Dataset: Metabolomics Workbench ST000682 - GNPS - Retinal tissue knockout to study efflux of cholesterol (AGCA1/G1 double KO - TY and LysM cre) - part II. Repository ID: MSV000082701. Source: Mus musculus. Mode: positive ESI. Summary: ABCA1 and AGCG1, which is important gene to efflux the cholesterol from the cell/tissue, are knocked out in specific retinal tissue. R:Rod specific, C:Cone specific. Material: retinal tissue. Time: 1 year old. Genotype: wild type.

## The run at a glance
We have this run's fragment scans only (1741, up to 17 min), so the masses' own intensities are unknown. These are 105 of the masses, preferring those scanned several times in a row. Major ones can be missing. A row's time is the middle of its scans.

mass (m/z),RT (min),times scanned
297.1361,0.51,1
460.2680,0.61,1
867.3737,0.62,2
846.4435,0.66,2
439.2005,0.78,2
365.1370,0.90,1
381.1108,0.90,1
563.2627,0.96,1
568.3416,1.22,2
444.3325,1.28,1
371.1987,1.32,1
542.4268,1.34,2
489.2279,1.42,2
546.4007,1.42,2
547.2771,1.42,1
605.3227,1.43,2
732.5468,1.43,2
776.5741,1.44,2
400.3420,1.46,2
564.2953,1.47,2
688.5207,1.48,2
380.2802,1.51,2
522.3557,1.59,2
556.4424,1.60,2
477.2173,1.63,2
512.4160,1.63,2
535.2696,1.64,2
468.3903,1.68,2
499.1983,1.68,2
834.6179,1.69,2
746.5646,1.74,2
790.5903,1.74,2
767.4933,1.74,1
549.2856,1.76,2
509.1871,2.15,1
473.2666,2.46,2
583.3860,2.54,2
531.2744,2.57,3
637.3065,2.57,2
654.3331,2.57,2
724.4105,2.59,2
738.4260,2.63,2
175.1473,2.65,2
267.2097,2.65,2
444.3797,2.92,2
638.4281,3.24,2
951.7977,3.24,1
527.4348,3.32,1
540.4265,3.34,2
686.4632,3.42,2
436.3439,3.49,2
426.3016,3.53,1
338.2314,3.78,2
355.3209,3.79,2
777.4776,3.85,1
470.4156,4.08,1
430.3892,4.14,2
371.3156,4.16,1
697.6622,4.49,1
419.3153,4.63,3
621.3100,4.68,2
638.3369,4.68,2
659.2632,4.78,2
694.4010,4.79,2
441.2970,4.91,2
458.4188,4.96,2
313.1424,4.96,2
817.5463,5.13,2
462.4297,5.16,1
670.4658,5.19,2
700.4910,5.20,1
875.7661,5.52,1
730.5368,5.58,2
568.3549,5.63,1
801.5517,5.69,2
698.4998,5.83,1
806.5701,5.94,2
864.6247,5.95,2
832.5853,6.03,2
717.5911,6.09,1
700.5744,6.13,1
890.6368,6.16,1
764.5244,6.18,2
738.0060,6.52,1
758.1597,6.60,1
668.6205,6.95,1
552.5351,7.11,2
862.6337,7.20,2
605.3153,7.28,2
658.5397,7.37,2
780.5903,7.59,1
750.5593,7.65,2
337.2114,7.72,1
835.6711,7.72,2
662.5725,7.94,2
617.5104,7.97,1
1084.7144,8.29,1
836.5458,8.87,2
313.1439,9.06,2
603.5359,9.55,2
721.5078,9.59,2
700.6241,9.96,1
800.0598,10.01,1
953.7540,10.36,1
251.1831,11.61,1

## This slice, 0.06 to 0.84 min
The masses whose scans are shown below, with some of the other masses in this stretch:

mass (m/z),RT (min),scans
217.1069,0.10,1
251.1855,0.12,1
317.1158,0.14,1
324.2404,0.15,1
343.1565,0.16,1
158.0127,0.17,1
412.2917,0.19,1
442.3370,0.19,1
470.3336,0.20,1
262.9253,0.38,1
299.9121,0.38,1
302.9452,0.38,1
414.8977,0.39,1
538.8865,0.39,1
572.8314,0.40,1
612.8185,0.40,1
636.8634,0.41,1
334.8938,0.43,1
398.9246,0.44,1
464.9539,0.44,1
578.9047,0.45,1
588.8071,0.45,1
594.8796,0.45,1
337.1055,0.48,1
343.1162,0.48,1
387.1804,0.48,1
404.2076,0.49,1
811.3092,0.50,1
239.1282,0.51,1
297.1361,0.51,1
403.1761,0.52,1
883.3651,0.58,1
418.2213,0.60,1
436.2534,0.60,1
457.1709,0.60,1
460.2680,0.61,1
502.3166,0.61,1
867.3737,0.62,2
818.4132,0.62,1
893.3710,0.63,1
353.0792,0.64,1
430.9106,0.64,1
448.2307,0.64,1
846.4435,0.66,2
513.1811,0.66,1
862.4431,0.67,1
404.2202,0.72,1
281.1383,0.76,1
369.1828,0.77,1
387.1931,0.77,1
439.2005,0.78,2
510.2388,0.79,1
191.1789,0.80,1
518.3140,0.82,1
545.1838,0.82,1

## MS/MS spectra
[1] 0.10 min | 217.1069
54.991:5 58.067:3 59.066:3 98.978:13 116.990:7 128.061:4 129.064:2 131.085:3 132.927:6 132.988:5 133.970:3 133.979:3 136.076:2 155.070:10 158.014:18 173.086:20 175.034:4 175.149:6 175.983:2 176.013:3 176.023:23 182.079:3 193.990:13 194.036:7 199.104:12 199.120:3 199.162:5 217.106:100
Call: Best ion formula, uncertain: C10H17O5+. The call may need more than this one scan.

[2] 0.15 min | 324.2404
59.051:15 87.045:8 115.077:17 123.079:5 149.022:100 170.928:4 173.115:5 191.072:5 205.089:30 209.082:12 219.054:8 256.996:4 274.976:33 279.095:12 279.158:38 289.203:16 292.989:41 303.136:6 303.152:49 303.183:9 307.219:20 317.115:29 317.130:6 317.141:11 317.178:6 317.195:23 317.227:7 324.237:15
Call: Precursor loses H2O + NH3 to 289.203. Fragments with one fitting formula: 87.045 C4H7O2+.

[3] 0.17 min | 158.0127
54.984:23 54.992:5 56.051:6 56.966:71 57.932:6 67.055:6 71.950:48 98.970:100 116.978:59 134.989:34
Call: Likely inorganic or metal-containing ion.

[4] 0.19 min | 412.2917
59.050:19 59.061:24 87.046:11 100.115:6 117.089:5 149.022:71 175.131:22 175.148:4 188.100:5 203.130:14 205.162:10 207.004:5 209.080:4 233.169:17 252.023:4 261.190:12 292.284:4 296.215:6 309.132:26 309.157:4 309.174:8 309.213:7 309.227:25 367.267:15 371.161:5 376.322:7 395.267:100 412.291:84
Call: Precursor loses NH3 to 395.267. Fragments with one fitting formula: 59.061 C2H7N2+, 59.050 C3H7O+.

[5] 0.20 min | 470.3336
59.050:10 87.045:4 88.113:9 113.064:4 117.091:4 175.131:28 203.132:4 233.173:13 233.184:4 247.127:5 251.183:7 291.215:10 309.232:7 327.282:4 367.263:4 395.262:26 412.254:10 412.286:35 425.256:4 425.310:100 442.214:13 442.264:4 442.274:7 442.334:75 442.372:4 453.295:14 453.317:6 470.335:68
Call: Fragments with one fitting formula: 88.113 C5H14N+, 59.050 C3H7O+.

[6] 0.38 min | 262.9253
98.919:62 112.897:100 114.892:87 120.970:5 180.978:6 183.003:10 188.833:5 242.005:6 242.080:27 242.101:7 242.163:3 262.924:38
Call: Likely inorganic or metal-containing ion.

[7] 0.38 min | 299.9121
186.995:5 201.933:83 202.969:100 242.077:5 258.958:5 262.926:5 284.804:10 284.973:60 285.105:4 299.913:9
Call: Likely inorganic or metal-containing ion.

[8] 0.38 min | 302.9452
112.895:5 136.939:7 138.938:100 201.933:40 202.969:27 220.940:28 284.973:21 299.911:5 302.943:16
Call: Likely inorganic or metal-containing ion.

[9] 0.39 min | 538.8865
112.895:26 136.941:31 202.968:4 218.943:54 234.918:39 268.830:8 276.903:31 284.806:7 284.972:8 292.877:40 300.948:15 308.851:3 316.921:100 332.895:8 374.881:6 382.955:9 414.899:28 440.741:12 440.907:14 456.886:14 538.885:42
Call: Likely inorganic or metal-containing ion.

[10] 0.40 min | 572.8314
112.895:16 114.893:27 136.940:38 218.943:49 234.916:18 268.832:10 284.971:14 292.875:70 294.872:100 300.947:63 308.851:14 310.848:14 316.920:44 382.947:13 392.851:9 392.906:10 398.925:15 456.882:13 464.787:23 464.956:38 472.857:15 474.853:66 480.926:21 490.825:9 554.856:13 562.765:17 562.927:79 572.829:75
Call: Likely inorganic or metal-containing ion.

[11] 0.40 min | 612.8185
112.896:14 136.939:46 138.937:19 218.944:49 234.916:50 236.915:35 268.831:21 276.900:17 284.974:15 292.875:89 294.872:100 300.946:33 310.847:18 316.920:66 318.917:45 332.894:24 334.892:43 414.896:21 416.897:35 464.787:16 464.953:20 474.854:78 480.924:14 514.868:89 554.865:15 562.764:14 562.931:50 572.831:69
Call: Likely inorganic or metal-containing ion.

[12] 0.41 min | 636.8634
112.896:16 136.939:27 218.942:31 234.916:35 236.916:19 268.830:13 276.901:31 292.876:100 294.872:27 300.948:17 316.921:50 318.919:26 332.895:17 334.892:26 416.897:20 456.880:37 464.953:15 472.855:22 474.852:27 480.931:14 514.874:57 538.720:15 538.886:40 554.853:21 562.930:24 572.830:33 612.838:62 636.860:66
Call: Likely inorganic or metal-containing ion.

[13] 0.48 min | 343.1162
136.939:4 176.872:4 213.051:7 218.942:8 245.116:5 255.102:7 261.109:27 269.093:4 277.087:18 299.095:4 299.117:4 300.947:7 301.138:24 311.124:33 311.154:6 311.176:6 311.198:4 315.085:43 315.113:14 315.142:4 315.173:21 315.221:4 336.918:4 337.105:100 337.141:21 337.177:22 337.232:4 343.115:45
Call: Best ion formula, uncertain: C19H19O6+. Possibly formed in the source. Much of the strong signal is not assigned to this ion.

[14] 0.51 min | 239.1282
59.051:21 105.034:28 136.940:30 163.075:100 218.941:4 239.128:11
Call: C13H19O4+; most likely C13H18O4 as [M+H]+. No structure assigned. Likely class: Benzene and substituted derivatives.
Chance of each structure for C13H18O4 [M+H]+:
1-(2-hydroxypropoxy)propan-2-yl benzoate, CC(O)COCC(C)OC(=O)c1ccccc1 (0.17)
1-(1-hydroxypropan-2-yloxy)propan-2-yl benzoate, CC(CO)OCC(C)OC(=O)c1ccccc1 (0.05)
2-(2-hydroxypropoxy)propyl benzoate, CC(O)COC(C)COC(=O)c1ccccc1 (0.03)
3-(3-hydroxypropoxy)propyl benzoate, O=C(OCCCOCCCO)c1ccccc1 (0.03)
none of these (0.72)
Peaks:
105.034 C7H5O+
163.075 C10H11O2+
239.128 C13H19O4+ (precursor)

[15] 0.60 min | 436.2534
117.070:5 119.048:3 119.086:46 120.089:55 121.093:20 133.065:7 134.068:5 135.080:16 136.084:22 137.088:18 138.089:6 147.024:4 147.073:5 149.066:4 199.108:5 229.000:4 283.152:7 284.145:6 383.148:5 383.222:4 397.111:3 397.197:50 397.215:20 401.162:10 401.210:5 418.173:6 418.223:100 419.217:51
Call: Fragments with one fitting formula: 119.086 C9H11+, 117.070 C9H9+.

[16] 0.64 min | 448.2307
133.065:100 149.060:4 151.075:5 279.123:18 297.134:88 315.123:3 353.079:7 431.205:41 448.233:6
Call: C24H34NO7+; most likely C24H30O7 as [M+NH4]+. No structure assigned.
Peaks:
133.065 C9H9O+
151.075 C9H11O2+
279.123 C15H19O5+
297.134 C15H21O6+
431.205 C24H31O7+
448.233 C24H34NO7+ (precursor)

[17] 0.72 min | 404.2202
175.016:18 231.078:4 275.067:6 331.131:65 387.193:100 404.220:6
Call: Likely metal adduct ion.

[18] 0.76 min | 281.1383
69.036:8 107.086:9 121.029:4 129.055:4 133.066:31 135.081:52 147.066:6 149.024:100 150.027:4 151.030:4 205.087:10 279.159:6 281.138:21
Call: Ion formula C15H21O5+; adduct and structure open. Likely class: Benzene and substituted derivatives.
Peaks:
107.086 C8H11+
121.029 C7H5O2+
129.055 C6H9O3+
133.066 C9H9O+
135.081 C9H11O+
147.066 C6H11O4+
149.024 C8H5O3+
205.087 C12H13O3+
281.138 C15H21O5+ (precursor)

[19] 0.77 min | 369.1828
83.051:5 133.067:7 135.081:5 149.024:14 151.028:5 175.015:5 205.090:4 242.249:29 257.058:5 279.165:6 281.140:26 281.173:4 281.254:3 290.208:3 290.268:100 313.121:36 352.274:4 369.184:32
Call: Best ion formula, uncertain: C21H25N2O4+. A better scan would help confirm this. Much of the strong signal is not assigned to this ion.

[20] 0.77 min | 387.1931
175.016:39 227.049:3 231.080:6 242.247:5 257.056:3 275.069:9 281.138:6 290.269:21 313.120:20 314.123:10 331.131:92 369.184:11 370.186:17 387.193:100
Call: Best ion formula, uncertain: C21H27N2O5+. A better scan would help confirm this.
Peaks:
275.069 C13H11N2O5+
281.138 C15H21O5+
313.120 C17H17N2O4+
331.131 C17H19N2O5+
369.184 C21H25N2O4+
387.193 C21H27N2O5+ (precursor)

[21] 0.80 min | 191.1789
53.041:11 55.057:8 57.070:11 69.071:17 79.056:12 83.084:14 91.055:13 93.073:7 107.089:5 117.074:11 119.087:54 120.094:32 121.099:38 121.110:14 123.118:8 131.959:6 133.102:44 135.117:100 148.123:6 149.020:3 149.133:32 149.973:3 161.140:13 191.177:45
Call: Ion formula C14H23+; adduct and structure open.
Peaks:
57.070 C4H9+
91.055 C7H7+
119.087 C9H11+
123.118 C9H15+
133.102 C10H13+
135.117 C10H15+
149.133 C11H17+

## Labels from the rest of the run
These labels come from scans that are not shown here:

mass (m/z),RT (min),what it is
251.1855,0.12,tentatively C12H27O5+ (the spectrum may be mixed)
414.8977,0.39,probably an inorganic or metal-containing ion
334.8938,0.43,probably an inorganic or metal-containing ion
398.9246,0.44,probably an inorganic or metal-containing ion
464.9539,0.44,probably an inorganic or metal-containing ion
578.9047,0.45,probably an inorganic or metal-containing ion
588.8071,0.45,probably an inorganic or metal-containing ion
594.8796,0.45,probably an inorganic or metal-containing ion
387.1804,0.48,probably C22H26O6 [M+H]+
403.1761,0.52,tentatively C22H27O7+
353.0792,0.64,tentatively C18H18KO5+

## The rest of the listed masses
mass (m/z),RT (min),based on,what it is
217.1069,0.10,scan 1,tentatively C10H17O5+
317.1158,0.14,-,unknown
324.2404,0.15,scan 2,unknown
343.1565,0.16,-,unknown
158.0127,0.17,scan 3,probably an inorganic or metal-containing ion
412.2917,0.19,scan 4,unknown
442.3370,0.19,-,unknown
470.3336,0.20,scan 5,unknown
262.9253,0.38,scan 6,probably an inorganic or metal-containing ion
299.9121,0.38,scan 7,probably an inorganic or metal-containing ion
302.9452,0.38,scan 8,probably an inorganic or metal-containing ion
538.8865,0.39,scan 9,probably an inorganic or metal-containing ion
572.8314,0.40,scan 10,probably an inorganic or metal-containing ion
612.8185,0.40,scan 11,probably an inorganic or metal-containing ion
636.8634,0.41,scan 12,probably an inorganic or metal-containing ion
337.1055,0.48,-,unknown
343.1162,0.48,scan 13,tentatively C19H19O6+ (the spectrum may be mixed)
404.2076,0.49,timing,probably [M+NH4]+ of the molecule that gives 387.1804 (C22H26O6)
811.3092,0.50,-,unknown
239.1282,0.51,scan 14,probably C13H18O4 [M+H]+
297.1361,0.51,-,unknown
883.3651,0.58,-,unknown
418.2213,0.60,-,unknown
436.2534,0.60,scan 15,unknown
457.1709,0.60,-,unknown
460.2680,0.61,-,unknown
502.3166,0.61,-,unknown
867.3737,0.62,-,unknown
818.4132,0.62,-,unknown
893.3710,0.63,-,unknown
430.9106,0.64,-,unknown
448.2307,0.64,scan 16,probably C24H30O7 [M+NH4]+
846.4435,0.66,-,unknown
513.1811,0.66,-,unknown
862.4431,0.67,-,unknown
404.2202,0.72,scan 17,probably a metal adduct ion
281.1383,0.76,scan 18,C15H21O5+
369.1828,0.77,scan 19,tentatively C21H25N2O4+ (the spectrum may be mixed)
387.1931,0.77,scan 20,tentatively C21H27N2O5+
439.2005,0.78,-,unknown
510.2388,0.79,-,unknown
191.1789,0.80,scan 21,C14H23+
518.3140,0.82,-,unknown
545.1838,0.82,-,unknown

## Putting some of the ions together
- At 0.48 min, 2 masses probably come from one molecule, C22H26O6: 387.1804 [M+H]+ and 404.2076 [M+NH4]+.